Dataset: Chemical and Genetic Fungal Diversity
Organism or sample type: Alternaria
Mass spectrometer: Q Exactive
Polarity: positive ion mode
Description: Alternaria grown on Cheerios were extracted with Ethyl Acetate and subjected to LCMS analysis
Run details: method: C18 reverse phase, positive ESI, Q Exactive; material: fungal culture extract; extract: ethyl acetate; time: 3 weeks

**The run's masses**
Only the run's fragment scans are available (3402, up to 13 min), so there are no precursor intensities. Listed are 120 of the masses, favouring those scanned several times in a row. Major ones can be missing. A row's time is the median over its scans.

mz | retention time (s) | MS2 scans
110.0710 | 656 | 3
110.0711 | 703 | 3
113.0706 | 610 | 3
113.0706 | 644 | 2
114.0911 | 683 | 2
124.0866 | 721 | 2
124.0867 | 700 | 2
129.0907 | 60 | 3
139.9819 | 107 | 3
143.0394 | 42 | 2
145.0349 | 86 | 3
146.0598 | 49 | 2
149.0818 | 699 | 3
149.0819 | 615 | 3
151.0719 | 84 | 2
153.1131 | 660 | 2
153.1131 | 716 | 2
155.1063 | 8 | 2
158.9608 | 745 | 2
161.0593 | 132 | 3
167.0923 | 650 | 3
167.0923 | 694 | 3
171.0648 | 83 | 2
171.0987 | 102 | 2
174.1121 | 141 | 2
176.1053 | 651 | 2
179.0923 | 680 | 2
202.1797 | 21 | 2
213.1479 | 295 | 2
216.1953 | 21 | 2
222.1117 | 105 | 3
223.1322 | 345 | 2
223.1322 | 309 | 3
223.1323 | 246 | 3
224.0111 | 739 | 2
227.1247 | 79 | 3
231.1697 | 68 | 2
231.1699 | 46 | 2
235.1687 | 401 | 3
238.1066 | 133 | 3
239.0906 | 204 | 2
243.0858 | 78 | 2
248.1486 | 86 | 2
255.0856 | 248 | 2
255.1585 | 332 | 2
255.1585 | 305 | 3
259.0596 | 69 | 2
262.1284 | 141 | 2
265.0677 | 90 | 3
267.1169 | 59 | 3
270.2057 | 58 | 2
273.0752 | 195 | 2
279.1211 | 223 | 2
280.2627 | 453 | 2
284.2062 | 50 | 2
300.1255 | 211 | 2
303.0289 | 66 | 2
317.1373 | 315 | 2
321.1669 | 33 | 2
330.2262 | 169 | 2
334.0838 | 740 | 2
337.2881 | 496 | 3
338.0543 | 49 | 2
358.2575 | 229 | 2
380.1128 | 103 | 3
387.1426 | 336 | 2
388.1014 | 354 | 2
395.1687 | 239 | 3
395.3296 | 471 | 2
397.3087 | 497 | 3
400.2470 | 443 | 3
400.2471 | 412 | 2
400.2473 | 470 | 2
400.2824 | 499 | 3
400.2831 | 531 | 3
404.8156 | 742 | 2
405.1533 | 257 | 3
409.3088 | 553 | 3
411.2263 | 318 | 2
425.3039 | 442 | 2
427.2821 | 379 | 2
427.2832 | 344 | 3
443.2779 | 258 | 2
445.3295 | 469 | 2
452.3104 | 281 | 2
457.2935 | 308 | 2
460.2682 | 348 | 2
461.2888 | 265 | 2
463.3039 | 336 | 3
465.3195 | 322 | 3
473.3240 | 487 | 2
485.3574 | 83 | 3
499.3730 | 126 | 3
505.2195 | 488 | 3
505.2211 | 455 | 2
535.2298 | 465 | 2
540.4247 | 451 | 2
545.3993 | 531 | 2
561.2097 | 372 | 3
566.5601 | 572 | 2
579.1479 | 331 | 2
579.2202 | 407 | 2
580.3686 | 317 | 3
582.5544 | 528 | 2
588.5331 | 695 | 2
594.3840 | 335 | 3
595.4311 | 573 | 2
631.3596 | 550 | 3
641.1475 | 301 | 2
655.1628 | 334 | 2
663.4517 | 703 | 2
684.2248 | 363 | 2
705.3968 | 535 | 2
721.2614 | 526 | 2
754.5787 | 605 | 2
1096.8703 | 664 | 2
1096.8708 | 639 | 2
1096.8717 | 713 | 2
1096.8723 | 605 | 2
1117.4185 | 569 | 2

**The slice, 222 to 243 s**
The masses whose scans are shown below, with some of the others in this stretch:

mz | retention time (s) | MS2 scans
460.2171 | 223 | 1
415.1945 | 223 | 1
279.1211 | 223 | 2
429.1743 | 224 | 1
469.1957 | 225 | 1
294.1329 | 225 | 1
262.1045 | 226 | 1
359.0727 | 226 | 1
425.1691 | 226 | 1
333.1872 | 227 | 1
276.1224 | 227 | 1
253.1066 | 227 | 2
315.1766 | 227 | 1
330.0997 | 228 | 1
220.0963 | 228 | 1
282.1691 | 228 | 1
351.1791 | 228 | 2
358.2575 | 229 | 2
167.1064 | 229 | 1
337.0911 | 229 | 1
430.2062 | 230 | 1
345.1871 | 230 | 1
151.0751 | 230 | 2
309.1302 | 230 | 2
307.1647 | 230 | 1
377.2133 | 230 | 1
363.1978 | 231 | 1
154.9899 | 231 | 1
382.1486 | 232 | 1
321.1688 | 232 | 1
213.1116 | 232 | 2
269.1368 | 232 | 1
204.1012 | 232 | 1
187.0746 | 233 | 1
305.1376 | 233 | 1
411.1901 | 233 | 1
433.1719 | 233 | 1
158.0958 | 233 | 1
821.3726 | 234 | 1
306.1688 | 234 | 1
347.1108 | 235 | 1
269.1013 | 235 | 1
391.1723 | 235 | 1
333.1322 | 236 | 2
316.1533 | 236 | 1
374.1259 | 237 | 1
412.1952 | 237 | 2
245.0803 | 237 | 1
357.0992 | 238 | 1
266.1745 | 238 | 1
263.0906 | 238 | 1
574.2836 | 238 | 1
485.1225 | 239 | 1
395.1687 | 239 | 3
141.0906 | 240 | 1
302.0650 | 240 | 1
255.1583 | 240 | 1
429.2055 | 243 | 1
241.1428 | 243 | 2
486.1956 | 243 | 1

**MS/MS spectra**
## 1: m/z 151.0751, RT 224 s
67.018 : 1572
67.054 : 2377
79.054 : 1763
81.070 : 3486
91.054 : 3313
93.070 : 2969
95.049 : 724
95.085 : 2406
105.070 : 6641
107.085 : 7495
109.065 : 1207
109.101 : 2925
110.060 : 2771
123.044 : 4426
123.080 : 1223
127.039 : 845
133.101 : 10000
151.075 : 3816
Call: Ion formula C9H11O2+; adduct and structure open. (p = 1.00).
Peak assignments: 67.018 C4H3O+ | 67.054 C5H7+ | 79.054 C6H7+ | 81.070 C6H9+ | 91.054 C7H7+ | 93.070 C7H9+ | 95.049 C6H7O+ | 95.085 C7H11+ | 105.070 C8H9+ | 107.085 C8H11+ | 109.065 C7H9O+ | 123.044 C7H7O2+ | 123.080 C8H11O+ | 151.075 C9H11O2+ precursor

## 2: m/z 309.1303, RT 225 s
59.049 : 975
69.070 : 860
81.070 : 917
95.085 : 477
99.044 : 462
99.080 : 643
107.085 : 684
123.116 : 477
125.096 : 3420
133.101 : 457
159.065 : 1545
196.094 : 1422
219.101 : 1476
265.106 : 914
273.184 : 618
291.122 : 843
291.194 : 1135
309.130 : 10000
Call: Best ion formula, uncertain: C14H22NaO6+. Another ion of the same compound would help confirm this. (p = 0.83).
Peak assignments: 59.049 C3H7O+ | 69.070 C5H9+ | 81.070 C6H9+ | 95.085 C7H11+ | 99.044 C5H7O2+ | 99.080 C6H11O+ | 107.085 C8H11+ | 123.116 C9H15+ | 125.096 C8H13O+ | 133.101 C10H13+ | 159.065 C7H11O4+ | 219.101 C13H15O3+ | 309.130 C14H22NaO6+ precursor

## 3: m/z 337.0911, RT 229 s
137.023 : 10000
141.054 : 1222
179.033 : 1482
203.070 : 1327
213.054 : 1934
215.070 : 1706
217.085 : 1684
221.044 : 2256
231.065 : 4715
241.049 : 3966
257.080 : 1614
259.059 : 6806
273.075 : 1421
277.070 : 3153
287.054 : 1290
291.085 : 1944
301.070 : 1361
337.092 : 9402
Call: Ion formula C16H17O8+; adduct and structure open. (p = 1.00).
Peak assignments: 137.023 C7H5O3+ | 141.054 C7H9O3+ | 179.033 C9H7O4+ | 203.070 C12H11O3+ | 213.054 C13H9O3+ | 215.070 C13H11O3+ | 217.085 C13H13O3+ | 221.044 C11H9O5+ | 231.065 C13H11O4+ | 241.049 C14H9O4+ | 257.080 C15H13O4+ | 259.059 C14H11O5+ | 273.075 C15H13O5+ | 277.070 C14H13O6+ | 287.054 C15H11O6+ | 291.085 C15H15O6+ | 301.070 C16H13O6+ | 337.092 C16H17O8+ precursor

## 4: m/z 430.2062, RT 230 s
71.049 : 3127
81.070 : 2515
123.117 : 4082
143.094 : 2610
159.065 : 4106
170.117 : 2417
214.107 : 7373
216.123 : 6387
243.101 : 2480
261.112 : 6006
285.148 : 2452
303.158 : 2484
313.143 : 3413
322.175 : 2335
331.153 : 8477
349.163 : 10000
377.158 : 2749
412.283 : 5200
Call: Best ion formula, uncertain: C20H32NO9+. (p = 0.82).
Peak assignments: 71.049 C4H7O+ | 81.070 C6H9+ | 123.117 C9H15+ | 159.065 C7H11O4+ | 170.117 C9H16NO2+ | 214.107 C10H16NO4+ | 216.123 C10H18NO4+ | 285.148 C18H21O3+ | 303.158 C18H23O4+ | 313.143 C19H21O4+ | 331.153 C19H23O5+ | 349.163 C19H25O6+ | 377.158 C20H25O7+

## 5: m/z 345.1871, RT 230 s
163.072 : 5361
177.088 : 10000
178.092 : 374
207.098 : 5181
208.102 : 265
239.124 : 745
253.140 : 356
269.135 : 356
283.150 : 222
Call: Best ion formula, uncertain: C15H30NaO7+. Another ion of the same compound would help confirm this. (p = 0.73).
Peak assignments: 239.124 C11H20NaO4+

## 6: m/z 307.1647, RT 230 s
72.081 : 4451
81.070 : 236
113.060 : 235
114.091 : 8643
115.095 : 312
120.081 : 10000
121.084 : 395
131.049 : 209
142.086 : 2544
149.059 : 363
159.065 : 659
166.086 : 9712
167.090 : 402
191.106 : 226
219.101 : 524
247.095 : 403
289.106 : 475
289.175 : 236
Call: Tentatively Acetyl-valyl-phenylalanine, CC(=O)NC(C(=O)NC(Cc1ccccc1)C(=O)O)C(C)C or a related isomer (C16H22N2O4, [M+H]+). (p = 0.54).
Peak assignments: 72.081 C4H10N+ | 114.091 C6H12NO+ | 120.081 C8H10N+ | 142.086 C7H12NO2+ | 159.065 C7H11O4+ | 166.086 C9H12NO2+ | 219.101 C13H15O3+ | 247.095 C14H15O4+

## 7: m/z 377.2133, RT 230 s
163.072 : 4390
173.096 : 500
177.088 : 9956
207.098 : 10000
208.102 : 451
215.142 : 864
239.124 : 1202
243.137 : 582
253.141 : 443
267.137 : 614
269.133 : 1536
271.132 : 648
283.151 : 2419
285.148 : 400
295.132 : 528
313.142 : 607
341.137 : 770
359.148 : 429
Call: [M+H]+ of C14H28N6O6; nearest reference COCN(CO)c1nc(N(COC)COC)nc(N(COC)COC)n1, or a close isomer.
Peak assignments: 163.072 C6H7N6+ | 177.088 C7H9N6+ | 207.098 C8H11N6O+ | 239.124 C8H19N2O6+ | 283.151 C11H19N6O3+

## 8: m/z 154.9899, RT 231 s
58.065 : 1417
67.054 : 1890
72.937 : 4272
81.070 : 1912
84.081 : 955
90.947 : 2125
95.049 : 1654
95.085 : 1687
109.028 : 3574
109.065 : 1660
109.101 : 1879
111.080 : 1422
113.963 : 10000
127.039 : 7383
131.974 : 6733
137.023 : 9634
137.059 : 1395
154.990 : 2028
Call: Probably not a sample metabolite as such: iron adduct ion, FeC4H7N2O+. (p = 0.93)

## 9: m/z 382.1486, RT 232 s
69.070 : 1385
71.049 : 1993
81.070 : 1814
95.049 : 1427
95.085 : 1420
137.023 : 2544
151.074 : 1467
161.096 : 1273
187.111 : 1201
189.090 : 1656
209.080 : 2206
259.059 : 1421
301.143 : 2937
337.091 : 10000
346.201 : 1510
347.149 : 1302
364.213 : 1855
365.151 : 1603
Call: Neutral losses: C2H7N to 337.091. Low-mass fragments fit 95.085 C7H11+, 95.049 C6H7O+, 81.070 C6H9+, 71.049 C4H7O+, 69.070 C5H9+. Ranked ion formulas (unconfirmed): C18H24NO8+ 0.29.

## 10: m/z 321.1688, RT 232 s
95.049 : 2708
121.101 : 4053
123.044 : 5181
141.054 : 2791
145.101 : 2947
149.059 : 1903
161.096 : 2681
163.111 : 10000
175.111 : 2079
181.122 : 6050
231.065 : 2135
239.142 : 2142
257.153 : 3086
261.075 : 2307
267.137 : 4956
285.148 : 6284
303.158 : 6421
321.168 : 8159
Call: C18H25O5+; most likely C18H24O5 as [M+H]+. No structure assigned. (p = 0.96).
Peak assignments: 95.049 C6H7O+ | 121.101 C9H13+ | 123.044 C7H7O2+ | 141.054 C7H9O3+ | 145.101 C11H13+ | 149.059 C9H9O2+ | 161.096 C11H13O+ | 163.111 C11H15O+ | 175.111 C12H15O+ | 181.122 C11H17O2+ | 239.142 C17H19O+ | 257.153 C17H21O2+ | 267.137 C18H19O2+ | 285.148 C18H21O3+ | 303.158 C18H23O4+ | 321.168 C18H25O5+ precursor
Chance of each structure for C18H24O5 [M+H]+: CC12CCC3C(CCC4(O)C(O)C(=O)C=CC34O)C1CCC2=O (0.04) | Tricycloalternarene L, CC(CCC(=O)O)C1=CCC2(C)OC3=C(CC12)C(=O)CCC3O (0.03) | Tricycloalternarene a, CC(CCC(=O)O)C1=CCC2(C)OC3=C(CC12)C(=O)C(O)CC3 (0.03) | other (0.90)

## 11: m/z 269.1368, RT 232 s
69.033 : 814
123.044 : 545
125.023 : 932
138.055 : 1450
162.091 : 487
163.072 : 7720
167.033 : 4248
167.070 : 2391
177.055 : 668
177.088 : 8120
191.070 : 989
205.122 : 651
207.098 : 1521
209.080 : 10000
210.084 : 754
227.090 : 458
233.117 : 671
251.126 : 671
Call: Best ion formula, uncertain: C14H21O5+. This scan alone may not settle the call. Some main peaks are unassigned, so the spectrum may be mixed.

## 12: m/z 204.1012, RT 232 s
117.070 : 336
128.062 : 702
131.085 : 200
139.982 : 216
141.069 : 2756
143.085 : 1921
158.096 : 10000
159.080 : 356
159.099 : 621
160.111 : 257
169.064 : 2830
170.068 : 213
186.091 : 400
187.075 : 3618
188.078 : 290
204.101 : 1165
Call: Ion formula C12H14NO2+; adduct and structure open. (p = 1.00).
Peak assignments: 141.069 C11H9+ | 143.085 C11H11+ | 158.096 C11H12N+ | 169.064 C12H9O+ | 187.075 C12H11O2+ | 204.101 C12H14NO2+ precursor

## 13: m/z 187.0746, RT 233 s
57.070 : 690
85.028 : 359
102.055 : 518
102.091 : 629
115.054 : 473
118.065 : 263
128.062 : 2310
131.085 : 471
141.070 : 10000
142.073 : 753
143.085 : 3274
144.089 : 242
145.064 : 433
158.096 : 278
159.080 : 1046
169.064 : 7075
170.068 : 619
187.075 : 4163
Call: Ion formula C12H11O2+; adduct and structure open. (p = 1.00).
Peak assignments: 115.054 C9H7+ | 128.062 C10H8+• | 131.085 C10H11+ | 141.070 C11H9+ | 143.085 C11H11+ | 145.064 C10H9O+ | 159.080 C11H11O+ | 169.064 C12H9O+ | 187.075 C12H11O2+ precursor

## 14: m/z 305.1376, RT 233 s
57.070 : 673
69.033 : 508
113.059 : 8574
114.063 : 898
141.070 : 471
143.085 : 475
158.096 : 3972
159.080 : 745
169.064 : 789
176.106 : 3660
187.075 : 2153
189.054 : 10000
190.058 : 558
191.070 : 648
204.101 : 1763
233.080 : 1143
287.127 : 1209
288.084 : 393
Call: C17H21O5+; most likely C17H20O5 as [M+H]+. No structure assigned. (p = 0.72).
Peak assignments: 57.070 C4H9+ | 69.033 C4H5O+ | 113.059 C6H9O2+ | 141.070 C11H9+ | 143.085 C11H11+ | 159.080 C11H11O+ | 169.064 C12H9O+ | 187.075 C12H11O2+ | 189.054 C11H9O3+ | 191.070 C11H11O3+ | 233.080 C13H13O4+ | 287.127 C17H19O4+

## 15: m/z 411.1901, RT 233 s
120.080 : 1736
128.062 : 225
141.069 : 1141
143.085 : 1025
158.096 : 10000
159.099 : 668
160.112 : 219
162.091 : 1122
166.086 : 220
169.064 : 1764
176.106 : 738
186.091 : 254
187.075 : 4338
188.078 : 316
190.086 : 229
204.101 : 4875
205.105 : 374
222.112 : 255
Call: C23H27N2O5+; most likely C23H26N2O5 as [M+H]+. No structure assigned. (p = 0.97).
Peak assignments: 120.080 C8H10N+ | 141.069 C11H9+ | 143.085 C11H11+ | 158.096 C11H12N+ | 162.091 C10H12NO+ | 169.064 C12H9O+ | 176.106 C11H14NO+ | 187.075 C12H11O2+ | 204.101 C12H14NO2+

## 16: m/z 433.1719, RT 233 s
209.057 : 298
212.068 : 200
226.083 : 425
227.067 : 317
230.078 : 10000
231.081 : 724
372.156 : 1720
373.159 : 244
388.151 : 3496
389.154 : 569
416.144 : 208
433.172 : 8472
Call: Comes out with scan 15, and the two masses fit one molecule, C23H26N2O5, as [M+H]+ there and [M+Na]+ here. That would make the ion C23H26N2NaO5+.
Peak assignments: 226.083 C12H13NNaO2+ | 230.078 C11H13NNaO3+ | 372.156 C22H23NNaO3+ | 388.151 C22H23NNaO4+ | 433.172 C23H26N2NaO5+ precursor
Chance of each structure for C23H26N2O5 [M+Na]+: Quinaprilat, CC(NC(CCc1ccccc1)C(=O)O)C(=O)N1Cc2ccccc2CC1C(=O)O (0.14) | other (0.86)

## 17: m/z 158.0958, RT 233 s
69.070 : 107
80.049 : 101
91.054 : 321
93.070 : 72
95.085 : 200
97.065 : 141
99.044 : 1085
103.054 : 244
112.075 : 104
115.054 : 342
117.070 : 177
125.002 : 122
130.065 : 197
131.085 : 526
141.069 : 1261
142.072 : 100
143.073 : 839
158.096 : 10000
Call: Best ion formula, uncertain: C11H12N+. (p = 0.76).
Peak assignments: 69.070 C5H9+ | 80.049 C5H6N+ | 91.054 C7H7+ | 93.070 C7H9+ | 103.054 C8H7+ | 115.054 C9H7+ | 117.070 C9H9+ | 130.065 C9H8N+ | 131.085 C10H11+ | 141.069 C11H9+ | 143.073 C10H9N+• | 158.096 C11H12N+ precursor

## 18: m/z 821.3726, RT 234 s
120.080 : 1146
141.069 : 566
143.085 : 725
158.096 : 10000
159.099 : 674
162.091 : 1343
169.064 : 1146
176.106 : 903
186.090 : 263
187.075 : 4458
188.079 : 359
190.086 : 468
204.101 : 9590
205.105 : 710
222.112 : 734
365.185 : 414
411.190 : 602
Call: Appears at about the same time as scan 15, and together they fit one molecule, C23H26N2O5, as [M+H]+ there and [2M+H]+ here. From this scan alone: Low-mass fragments fit 158.096 C11H12N+, 143.085 C11H11+, 141.069 C11H9+, 120.080 C8H10N+.

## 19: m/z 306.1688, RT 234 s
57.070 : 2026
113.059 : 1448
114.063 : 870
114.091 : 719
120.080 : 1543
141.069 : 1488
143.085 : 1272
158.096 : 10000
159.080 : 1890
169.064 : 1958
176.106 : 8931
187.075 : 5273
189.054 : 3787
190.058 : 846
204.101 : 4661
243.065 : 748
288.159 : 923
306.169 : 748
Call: C17H24NO4+; most likely C17H23NO4 as [M+H]+. No structure assigned. (p = 0.90).
Peak assignments: 57.070 C4H9+ | 113.059 C6H9O2+ | 114.091 C6H12NO+ | 120.080 C8H10N+ | 141.069 C11H9+ | 143.085 C11H11+ | 158.096 C11H12N+ | 159.080 C11H11O+ | 176.106 C11H14NO+ | 187.075 C12H11O2+ | 189.054 C11H9O3+ | 204.101 C12H14NO2+ | 288.159 C17H22NO3+ | 306.169 C17H24NO4+ precursor

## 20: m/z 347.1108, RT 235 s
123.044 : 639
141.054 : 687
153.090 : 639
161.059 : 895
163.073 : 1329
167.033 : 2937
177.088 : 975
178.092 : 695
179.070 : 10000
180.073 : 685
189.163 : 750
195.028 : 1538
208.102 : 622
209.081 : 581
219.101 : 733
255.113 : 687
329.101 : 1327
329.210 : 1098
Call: Best ion formula, uncertain: C18H19O7+. (p = 0.66).
Peak assignments: 123.044 C7H7O2+ | 141.054 C7H9O3+ | 153.090 C9H13O2+ | 161.059 C10H9O2+ | 167.033 C8H7O4+ | 179.070 C10H11O3+ | 195.028 C9H7O5+ | 209.081 C11H13O4+ | 219.101 C13H15O3+ | 329.101 C18H17O6+

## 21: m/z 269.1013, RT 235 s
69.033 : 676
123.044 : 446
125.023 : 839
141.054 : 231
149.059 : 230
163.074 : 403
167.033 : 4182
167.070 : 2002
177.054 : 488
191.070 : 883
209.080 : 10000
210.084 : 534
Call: C13H17O6+; most likely C13H16O6 as [M+H]+. No structure assigned. (p = 0.99).
Peak assignments: 69.033 C4H5O+ | 123.044 C7H7O2+ | 125.023 C6H5O3+ | 163.074 C10H11O2+ | 167.033 C8H7O4+ | 167.070 C9H11O3+ | 177.054 C10H9O3+ | 191.070 C11H11O3+ | 209.080 C11H13O4+

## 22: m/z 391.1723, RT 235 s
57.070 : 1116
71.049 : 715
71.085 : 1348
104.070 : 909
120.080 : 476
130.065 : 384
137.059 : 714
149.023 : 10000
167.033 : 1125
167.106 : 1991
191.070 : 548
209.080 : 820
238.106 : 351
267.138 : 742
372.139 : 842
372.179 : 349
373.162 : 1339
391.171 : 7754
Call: Neutral losses: H2O to 373.162. Low-mass fragments fit 104.070 C4H10NO2+, 71.085 C5H11+, 71.049 C4H7O+, 57.070 C4H9+. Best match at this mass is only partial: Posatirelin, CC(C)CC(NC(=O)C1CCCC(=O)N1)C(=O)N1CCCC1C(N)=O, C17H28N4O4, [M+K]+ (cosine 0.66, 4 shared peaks).

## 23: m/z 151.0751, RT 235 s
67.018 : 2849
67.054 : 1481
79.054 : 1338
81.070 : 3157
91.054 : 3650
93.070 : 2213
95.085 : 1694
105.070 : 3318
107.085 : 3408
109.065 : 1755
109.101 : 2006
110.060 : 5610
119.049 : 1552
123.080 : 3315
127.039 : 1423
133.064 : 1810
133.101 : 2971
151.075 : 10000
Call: Ion formula C9H11O2+; adduct and structure open. (p = 1.00).
Peak assignments: 67.018 C4H3O+ | 67.054 C5H7+ | 79.054 C6H7+ | 81.070 C6H9+ | 91.054 C7H7+ | 93.070 C7H9+ | 95.085 C7H11+ | 105.070 C8H9+ | 107.085 C8H11+ | 109.065 C7H9O+ | 119.049 C8H7O+ | 123.080 C8H11O+ | 133.064 C9H9O+ | 151.075 C9H11O2+ precursor

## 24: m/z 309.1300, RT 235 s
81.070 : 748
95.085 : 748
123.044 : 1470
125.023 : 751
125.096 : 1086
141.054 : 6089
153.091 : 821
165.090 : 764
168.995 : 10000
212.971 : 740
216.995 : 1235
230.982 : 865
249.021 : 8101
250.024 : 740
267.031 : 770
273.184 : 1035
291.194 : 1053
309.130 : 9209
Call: Ion formula C14H22NaO6+; adduct and structure open. Another ion of the same compound would help confirm this.

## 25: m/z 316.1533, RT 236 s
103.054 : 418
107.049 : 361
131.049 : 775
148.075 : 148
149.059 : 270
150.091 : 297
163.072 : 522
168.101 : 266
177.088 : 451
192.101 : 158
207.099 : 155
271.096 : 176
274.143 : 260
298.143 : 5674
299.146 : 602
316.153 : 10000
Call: C18H22NO4+; most likely C18H21NO4 as [M+H]+. No structure assigned. (p = 0.94).
Peak assignments: 103.054 C8H7+ | 107.049 C7H7O+ | 131.049 C9H7O+ | 149.059 C9H9O2+ | 150.091 C9H12NO+ | 168.101 C9H14NO2+ | 274.143 C16H20NO3+ | 298.143 C18H20NO3+ | 316.153 C18H22NO4+ precursor
Chance of each structure for C18H21NO4 [M+H]+: oxycodone, COc1ccc2c3c1OC1C(=O)CCC4(O)C(C2)N(C)CCC314 (0.35) | CN1CCC23c4c5ccc(O)c4OC2C(=O)CCC3(O)C(C5)C1 (0.04) | other (0.61)

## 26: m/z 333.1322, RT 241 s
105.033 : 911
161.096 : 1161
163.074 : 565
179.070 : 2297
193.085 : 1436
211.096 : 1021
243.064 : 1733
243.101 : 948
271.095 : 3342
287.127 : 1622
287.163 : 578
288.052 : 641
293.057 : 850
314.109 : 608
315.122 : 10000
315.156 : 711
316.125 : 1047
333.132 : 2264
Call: C18H21O6+; most likely C18H20O6 as [M+H]+. No structure assigned. (p = 0.88).
Peak assignments: 105.033 C7H5O+ | 161.096 C11H13O+ | 179.070 C10H11O3+ | 193.085 C11H13O3+ | 211.096 C11H15O4+ | 243.064 C14H11O4+ | 243.101 C15H15O3+ | 271.095 C16H15O4+ | 287.127 C17H19O4+ | 315.122 C18H19O5+ | 333.132 C18H21O6+ precursor

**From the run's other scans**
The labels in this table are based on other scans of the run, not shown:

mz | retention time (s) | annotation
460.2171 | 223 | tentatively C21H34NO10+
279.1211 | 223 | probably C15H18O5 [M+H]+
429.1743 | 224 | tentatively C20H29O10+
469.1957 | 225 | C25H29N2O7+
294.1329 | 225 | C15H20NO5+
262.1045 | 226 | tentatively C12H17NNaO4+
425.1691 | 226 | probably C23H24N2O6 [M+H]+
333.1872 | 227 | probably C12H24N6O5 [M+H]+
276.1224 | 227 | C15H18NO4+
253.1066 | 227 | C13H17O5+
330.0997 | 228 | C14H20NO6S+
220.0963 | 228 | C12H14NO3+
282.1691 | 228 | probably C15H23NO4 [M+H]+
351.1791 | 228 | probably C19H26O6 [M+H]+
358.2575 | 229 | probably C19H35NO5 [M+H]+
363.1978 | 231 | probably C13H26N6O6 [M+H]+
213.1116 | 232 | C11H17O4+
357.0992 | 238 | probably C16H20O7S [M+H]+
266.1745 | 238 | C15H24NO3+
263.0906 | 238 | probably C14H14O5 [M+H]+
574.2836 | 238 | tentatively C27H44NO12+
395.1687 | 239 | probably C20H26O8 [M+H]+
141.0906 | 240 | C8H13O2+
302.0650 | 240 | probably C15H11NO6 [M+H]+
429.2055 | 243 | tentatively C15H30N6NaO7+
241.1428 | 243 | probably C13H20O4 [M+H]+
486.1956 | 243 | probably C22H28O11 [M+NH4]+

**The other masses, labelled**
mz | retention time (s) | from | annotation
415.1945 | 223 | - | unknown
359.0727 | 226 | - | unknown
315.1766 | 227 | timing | probably [M+H-H2O]+ of the molecule that gives 333.1872 (C12H24N6O5)
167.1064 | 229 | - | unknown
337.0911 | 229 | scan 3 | C16H17O8+
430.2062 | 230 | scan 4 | tentatively C20H32NO9+
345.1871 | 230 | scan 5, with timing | tentatively C15H30NaO7+, though it may just be [M+H-H2O]+ of the molecule that gives 363.1978 (C13H26N6O6)
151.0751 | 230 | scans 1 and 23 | C9H11O2+
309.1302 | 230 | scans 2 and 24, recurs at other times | tentatively C14H22NaO6+ (perhaps background, or a peak's tail)
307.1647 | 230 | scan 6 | tentatively Acetyl-valyl-phenylalanine or an isomer, C16H22N2O4 [M+H]+
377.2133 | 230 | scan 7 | tentatively COCN(CO)c1nc(N(COC)COC)nc(N(COC)COC)n1 or an isomer, C14H28N6O6 [M+H]+, usually a lab contaminant
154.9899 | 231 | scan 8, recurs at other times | probably an iron adduct ion (perhaps background, or a peak's tail)
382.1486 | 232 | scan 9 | unknown
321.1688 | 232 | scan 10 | probably C18H24O5 [M+H]+
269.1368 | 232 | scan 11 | tentatively C14H21O5+ (the spectrum may be mixed)
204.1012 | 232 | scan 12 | C12H14NO2+
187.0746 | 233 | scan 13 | C12H11O2+
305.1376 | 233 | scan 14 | probably C17H20O5 [M+H]+
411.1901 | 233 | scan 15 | probably C23H26N2O5 [M+H]+
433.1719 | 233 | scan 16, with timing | probably [M+Na]+ of the molecule that gives 411.1901 (C23H26N2O5)
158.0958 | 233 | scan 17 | tentatively C11H12N+
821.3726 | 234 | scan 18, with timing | probably [2M+H]+ of the molecule that gives 411.1901 (C23H26N2O5)
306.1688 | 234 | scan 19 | probably C17H23NO4 [M+H]+
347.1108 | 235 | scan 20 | tentatively C18H19O7+
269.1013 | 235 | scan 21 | probably C13H16O6 [M+H]+
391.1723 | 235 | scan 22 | unknown
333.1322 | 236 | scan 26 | probably C18H20O6 [M+H]+
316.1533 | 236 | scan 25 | probably C18H21NO4 [M+H]+
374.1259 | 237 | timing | probably [M+NH4]+ of the molecule that gives 357.0992 (C16H20O7S)
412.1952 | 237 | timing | probably [M+NH4]+ of the molecule that gives 395.1687 (C20H26O8)
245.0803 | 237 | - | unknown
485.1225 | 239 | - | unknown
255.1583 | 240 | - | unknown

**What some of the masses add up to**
- At 227 s, 2 masses probably come from one molecule, C12H24N6O5: 333.1872 [M+H]+ and 315.1766 [M+H-H2O]+.
- At 233 s, 3 masses probably come from one molecule, C23H26N2O5: 411.1901 [M+H]+, 433.1719 [M+Na]+ and 821.3726 [2M+H]+.
- At 238 s, 2 masses probably come from one molecule, C16H20O7S: 357.0992 [M+H]+ and 374.1259 [M+NH4]+.
- At 239 s, 2 masses probably come from one molecule, C20H26O8: 395.1687 [M+H]+ and 412.1952 [M+NH4]+.